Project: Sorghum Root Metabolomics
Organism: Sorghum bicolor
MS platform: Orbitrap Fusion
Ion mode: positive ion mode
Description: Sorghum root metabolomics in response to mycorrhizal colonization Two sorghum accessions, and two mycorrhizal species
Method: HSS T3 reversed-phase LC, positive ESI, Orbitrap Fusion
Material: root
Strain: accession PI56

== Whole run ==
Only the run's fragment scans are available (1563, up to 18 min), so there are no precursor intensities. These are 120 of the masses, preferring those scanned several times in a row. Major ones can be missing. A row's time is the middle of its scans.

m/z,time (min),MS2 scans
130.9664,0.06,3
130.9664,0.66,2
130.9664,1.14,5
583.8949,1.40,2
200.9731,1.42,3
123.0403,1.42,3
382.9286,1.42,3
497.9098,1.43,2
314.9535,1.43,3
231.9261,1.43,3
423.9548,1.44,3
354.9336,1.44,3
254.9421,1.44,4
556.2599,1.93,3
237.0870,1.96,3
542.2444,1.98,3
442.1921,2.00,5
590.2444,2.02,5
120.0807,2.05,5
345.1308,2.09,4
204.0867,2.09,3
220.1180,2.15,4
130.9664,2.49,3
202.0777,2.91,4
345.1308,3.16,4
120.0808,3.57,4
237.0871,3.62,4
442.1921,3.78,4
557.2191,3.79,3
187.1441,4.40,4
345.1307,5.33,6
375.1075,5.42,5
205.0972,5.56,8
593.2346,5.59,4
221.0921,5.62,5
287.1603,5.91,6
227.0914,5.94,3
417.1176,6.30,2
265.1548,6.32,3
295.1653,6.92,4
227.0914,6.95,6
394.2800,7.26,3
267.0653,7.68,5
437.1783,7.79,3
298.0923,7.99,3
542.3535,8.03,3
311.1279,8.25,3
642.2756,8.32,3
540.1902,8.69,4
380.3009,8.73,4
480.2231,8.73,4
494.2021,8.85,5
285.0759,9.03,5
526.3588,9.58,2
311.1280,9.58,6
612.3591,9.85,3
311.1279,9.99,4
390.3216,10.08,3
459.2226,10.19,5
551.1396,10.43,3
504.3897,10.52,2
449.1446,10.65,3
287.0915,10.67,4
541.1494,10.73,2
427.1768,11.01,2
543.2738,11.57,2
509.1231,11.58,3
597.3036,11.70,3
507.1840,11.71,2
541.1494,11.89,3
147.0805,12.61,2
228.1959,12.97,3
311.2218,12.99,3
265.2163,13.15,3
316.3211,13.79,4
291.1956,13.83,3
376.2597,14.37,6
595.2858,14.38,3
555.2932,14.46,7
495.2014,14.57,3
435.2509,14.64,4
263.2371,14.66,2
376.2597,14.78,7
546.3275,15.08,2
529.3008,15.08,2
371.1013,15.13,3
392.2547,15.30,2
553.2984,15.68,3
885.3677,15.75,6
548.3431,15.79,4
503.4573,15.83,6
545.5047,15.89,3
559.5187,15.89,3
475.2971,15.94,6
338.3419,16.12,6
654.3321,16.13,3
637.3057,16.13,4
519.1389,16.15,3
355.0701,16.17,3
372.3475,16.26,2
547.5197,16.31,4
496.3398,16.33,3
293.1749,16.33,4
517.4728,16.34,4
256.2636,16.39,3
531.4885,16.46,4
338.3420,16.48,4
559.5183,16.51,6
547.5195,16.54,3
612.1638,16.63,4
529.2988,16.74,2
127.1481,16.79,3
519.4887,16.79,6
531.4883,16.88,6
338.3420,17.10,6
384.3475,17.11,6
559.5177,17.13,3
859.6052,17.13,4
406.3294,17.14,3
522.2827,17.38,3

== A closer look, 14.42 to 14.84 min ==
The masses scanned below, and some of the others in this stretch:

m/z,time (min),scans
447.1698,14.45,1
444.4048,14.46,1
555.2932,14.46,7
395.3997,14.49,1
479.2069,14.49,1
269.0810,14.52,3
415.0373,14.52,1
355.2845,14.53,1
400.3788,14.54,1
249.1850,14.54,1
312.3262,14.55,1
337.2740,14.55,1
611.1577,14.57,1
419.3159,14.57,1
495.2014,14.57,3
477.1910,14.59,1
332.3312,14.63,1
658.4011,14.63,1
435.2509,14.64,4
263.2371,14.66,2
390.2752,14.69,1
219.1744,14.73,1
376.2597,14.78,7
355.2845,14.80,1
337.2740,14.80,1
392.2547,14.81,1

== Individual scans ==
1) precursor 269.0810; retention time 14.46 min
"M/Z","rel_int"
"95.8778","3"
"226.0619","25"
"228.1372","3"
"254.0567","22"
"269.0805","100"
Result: Ion C16H13O4+, likely [M+H]+ of C16H12O4; structure open.
Possible structures for C16H12O4 [M+H]+ (probability): Trigraecum, COc1cc2c(=O)cc(-c3ccccc3)oc2cc1O, p=0.07; COc1ccc(-c2oc3ccccc3c(=O)c2O)cc1, p=0.06; 2-(5-hydroxy-2-methoxyphenyl)chromen-4-one, COc1ccc(O)cc1-c1cc(=O)c2ccccc2o1, p=0.05; none of these, p=0.82

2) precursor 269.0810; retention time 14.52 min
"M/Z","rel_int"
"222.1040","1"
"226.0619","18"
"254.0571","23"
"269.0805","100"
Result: Ion C16H13O4+, likely [M+H]+ of C16H12O4; structure open.
Possible structures (probability): Tectochrysin, COc1cc(O)c2c(=O)cc(-c3ccccc3)oc2c1 as [M+H]+, p=0.27; 1-ethyl-3,8-dihydroxyanthracene-9,10-dione, CCc1cc(O)cc2c1C(=O)c1c(O)cccc1C2=O as [M+H]+, p=0.04; isosakuranetin, COc1ccc(C2CC(=O)c3c(O)cc(O)cc3O2)cc1 as [M+H-H2O]+, p=0.03; none of these, p=0.66

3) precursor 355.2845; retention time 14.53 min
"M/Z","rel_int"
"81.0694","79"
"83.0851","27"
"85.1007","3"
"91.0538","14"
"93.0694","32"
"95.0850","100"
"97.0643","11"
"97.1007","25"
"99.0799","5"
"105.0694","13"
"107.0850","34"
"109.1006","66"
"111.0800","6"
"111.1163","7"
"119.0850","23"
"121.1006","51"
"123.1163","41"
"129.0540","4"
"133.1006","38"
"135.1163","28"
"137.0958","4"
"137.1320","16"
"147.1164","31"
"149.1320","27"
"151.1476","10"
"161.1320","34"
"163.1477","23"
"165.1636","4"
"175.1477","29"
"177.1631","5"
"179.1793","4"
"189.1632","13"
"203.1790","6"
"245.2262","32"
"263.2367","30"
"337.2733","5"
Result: Ion C21H39O4+, likely [M+H]+ of C21H38O4; structure open.

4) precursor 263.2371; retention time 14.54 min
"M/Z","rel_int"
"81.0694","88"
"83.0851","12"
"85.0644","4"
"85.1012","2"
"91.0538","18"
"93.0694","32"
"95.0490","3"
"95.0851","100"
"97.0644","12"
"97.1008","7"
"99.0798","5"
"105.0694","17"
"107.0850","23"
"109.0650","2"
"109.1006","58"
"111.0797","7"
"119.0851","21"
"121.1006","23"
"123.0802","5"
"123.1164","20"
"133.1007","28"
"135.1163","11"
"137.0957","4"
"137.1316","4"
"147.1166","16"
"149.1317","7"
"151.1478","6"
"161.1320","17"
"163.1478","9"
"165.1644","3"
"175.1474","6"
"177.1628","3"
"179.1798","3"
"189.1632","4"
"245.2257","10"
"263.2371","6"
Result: Fragments: 133.1007 C10H13+, 121.1006 C9H13+, 109.1006 C8H13+, 95.0851 C7H11+, 93.0694 C7H9+, 81.0694 C6H9+. Ion formula C18H31O+; adduct and structure open.

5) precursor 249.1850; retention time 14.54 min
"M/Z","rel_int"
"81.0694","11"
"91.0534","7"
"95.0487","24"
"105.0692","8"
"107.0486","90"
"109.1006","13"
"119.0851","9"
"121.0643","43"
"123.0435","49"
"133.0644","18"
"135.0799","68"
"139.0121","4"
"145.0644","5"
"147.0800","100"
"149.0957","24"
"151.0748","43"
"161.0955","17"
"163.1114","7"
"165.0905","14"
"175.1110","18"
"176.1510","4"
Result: Peaks explained: 147.0800 C10H11O+, 135.0799 C9H11O+, 123.0435 C7H7O2+, 107.0486 C7H7O+. Ion C16H25O2+, likely [M+H]+ of C16H24O2; structure open. Class: Organooxygen compounds.

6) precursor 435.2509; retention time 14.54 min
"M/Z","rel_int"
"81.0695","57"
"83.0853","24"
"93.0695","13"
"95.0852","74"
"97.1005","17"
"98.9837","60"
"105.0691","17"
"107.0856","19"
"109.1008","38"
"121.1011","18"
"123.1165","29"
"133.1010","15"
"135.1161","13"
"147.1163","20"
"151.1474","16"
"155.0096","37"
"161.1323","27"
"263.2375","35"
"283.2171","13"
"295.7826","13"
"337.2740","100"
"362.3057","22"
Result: Fragments: 155.0096 C3H8O5P+, 123.1165 C9H15+, 109.1008 C8H13+, 98.9837 H4O4P+, 95.0852 C7H11+, 81.0695 C6H9+. Ion formula C21H40O7P+; adduct and structure open.

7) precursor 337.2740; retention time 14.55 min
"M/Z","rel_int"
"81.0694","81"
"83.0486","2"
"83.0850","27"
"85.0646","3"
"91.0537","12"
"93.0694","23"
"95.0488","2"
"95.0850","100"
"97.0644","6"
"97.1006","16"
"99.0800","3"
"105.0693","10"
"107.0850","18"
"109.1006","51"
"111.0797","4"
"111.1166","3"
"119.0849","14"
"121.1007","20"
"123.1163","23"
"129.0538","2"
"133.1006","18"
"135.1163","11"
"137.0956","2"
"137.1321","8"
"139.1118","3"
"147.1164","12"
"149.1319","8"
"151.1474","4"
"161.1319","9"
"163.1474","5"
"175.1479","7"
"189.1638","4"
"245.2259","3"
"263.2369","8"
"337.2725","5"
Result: Elutes with scan 3, and the two masses fit one molecule, C21H38O4, as [M+H]+ there and [M+H-H2O]+ here. That would make the ion C21H37O3+.

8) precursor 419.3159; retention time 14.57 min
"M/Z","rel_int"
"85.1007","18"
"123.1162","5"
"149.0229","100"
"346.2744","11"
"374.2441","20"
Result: Fragment formulas: 149.0229 C8H5O3+, 85.1007 C6H13+. Ion C26H43O4+, likely [M+H]+ of C26H42O4; structure open.

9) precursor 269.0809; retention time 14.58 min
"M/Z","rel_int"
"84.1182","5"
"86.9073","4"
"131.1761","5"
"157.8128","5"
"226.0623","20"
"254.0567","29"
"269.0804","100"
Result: Ion C16H13O4+, likely [M+H]+ of C16H12O4; structure open. Class: Flavonoids.

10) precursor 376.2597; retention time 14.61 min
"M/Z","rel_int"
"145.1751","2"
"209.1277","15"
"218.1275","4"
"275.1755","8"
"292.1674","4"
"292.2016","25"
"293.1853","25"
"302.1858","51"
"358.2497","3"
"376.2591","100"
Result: Peaks explained: 302.1858 C17H24N3O2+, 293.1853 C16H25N2O3+, 292.2016 C16H26N3O2+, 218.1275 C12H16N3O+, 209.1277 C11H17N2O2+. Likely CC(C)(C)C(=O)Nc1cc(NC(=O)C(C)(C)C)cc(NC(=O)C(C)(C)C)c1 (C21H33N3O3, [M+H]+).
Possible structures for C21H33N3O3 [M+H]+ (probability): CC(C)(C)C(=O)Nc1cc(NC(=O)C(C)(C)C)cc(NC(=O)C(C)(C)C)c1, p=0.75; none of these, p=0.25

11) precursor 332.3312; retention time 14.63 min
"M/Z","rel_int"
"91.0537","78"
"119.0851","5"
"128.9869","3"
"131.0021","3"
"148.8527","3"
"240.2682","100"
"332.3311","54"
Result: Fragments: 240.2682 C16H34N+, 91.0537 C7H7+. Ion formula C23H42N+; adduct and structure open.

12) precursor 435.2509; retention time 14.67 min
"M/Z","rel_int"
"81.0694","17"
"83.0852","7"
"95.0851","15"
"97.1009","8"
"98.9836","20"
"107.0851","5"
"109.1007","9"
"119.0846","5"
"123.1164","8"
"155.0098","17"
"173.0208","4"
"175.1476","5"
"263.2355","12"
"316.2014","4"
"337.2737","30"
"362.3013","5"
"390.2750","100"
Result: Peaks explained: 263.2355 C18H31O+, 155.0098 C3H8O5P+, 109.1007 C8H13+, 98.9836 H4O4P+, 95.0851 C7H11+, 81.0694 C6H9+. Ion formula C21H40O7P+; adduct and structure open.

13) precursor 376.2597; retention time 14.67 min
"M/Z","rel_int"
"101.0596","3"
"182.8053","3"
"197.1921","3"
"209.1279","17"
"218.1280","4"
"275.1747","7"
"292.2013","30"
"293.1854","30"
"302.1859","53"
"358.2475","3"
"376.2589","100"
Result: Peaks explained: 302.1859 C17H24N3O2+, 293.1854 C16H25N2O3+. Likely CC(C)(C)C(=O)Nc1cc(NC(=O)C(C)(C)C)cc(NC(=O)C(C)(C)C)c1 (C21H33N3O3, [M+H]+).
Possible structures for C21H33N3O3 [M+H]+ (probability): CC(C)(C)C(=O)Nc1cc(NC(=O)C(C)(C)C)cc(NC(=O)C(C)(C)C)c1, p=0.75; none of these, p=0.25

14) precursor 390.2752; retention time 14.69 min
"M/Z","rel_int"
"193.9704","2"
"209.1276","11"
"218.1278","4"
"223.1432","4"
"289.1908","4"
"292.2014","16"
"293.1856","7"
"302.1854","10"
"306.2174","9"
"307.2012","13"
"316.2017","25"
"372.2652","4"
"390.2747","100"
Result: Peaks explained: 307.2012 C17H27N2O3+, 292.2014 C16H26N3O2+. Ion formula C22H36N3O3+; adduct and structure open.

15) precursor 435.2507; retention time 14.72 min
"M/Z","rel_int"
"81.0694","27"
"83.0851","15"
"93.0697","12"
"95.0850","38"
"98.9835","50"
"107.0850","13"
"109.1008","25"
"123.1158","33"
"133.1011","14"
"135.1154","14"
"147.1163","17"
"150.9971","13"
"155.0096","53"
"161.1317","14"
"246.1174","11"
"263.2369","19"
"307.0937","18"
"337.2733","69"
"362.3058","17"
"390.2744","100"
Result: Assigned product ions: 155.0096 C3H8O5P+, 98.9835 H4O4P+. Ion formula C21H40O7P+; adduct and structure open.

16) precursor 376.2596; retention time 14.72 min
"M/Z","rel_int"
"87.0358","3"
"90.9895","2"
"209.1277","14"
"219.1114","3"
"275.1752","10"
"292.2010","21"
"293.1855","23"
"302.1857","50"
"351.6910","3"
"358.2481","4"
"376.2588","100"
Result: Fragments: 302.1857 C17H24N3O2+, 293.1855 C16H25N2O3+, 292.2010 C16H26N3O2+, 209.1277 C11H17N2O2+. Likely CC(C)(C)C(=O)Nc1cc(NC(=O)C(C)(C)C)cc(NC(=O)C(C)(C)C)c1 (C21H33N3O3, [M+H]+).
Possible structures for C21H33N3O3 [M+H]+ (probability): CC(C)(C)C(=O)Nc1cc(NC(=O)C(C)(C)C)cc(NC(=O)C(C)(C)C)c1, p=0.75; none of these, p=0.25

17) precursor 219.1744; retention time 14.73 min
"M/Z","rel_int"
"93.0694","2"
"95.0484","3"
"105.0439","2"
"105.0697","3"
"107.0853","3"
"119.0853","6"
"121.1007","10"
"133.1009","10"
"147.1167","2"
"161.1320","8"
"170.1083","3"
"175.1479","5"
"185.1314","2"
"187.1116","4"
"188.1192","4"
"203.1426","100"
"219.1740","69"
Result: Fragments: 203.1426 C14H19O+, 133.1009 C10H13+, 121.1007 C9H13+. Ion formula C15H23O+; adduct and structure open.

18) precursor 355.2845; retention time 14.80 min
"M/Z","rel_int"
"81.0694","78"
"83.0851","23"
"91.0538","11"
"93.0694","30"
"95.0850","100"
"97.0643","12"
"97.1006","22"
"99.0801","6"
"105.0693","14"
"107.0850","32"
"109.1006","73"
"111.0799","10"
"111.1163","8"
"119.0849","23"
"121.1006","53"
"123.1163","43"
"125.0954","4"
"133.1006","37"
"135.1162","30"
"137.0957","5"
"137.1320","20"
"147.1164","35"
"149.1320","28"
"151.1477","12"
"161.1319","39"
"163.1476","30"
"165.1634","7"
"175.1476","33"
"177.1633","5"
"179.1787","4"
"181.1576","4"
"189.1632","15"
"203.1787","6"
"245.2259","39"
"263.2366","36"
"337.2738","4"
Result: Fragments: 95.0850 C7H11+, 81.0694 C6H9+. Ion formula C21H39O4+; adduct and structure open.

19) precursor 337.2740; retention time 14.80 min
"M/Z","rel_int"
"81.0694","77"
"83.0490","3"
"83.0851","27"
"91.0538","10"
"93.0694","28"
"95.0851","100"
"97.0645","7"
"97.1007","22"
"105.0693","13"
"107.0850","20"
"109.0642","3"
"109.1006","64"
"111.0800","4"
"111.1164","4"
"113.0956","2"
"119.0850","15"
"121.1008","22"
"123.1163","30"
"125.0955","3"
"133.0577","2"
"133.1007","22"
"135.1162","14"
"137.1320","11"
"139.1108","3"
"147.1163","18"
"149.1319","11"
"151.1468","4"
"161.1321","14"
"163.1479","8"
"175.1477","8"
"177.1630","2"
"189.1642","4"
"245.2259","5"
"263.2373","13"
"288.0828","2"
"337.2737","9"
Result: Assigned product ions: 123.1163 C9H15+, 109.1006 C8H13+, 95.0851 C7H11+, 93.0694 C7H9+, 83.0851 C6H11+, 81.0694 C6H9+. Ion C21H37O3+, likely [M+H-H2O]+ of C21H38O4; structure open.

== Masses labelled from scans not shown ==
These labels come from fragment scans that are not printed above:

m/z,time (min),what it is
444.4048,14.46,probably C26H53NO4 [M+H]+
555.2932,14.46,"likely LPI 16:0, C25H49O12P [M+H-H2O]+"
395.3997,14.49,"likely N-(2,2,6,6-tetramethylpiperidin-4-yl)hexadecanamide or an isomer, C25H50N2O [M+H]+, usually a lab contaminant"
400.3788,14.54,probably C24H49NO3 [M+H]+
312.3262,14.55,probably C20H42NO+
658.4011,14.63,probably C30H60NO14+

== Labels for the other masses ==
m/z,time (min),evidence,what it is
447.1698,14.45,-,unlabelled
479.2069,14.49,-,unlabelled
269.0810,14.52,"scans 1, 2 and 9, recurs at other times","probably C16H12O4 [M+H]+ (perhaps background, or a peak's tail)"
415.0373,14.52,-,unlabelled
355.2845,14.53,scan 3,probably C21H38O4 [M+H]+
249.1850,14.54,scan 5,probably C16H24O2 [M+H]+
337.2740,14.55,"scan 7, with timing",probably [M+H-H2O]+ of the molecule that gives 355.2845 (C21H38O4)
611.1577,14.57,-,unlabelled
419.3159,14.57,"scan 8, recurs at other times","probably C26H42O4 [M+H]+ (perhaps background, or a peak's tail)"
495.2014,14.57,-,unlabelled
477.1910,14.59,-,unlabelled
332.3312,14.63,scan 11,C23H42N+
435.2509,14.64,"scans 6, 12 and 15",C21H40O7P+
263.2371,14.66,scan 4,C18H31O+
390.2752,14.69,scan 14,C22H36N3O3+
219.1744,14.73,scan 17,C15H23O+
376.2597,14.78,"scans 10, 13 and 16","likely CC(C)(C)C(=O)Nc1cc(NC(=O)C(C)(C)C)cc(NC(=O)C(C)(C)C)c1, C21H33N3O3 [M+H]+, usually a lab contaminant"
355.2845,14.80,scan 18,C21H39O4+
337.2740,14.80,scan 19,probably C21H38O4 [M+H-H2O]+
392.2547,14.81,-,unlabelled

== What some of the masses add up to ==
- At 14.53 min, 2 masses probably come from one molecule, C21H38O4: 355.2845 [M+H]+ and 337.2740 [M+H-H2O]+.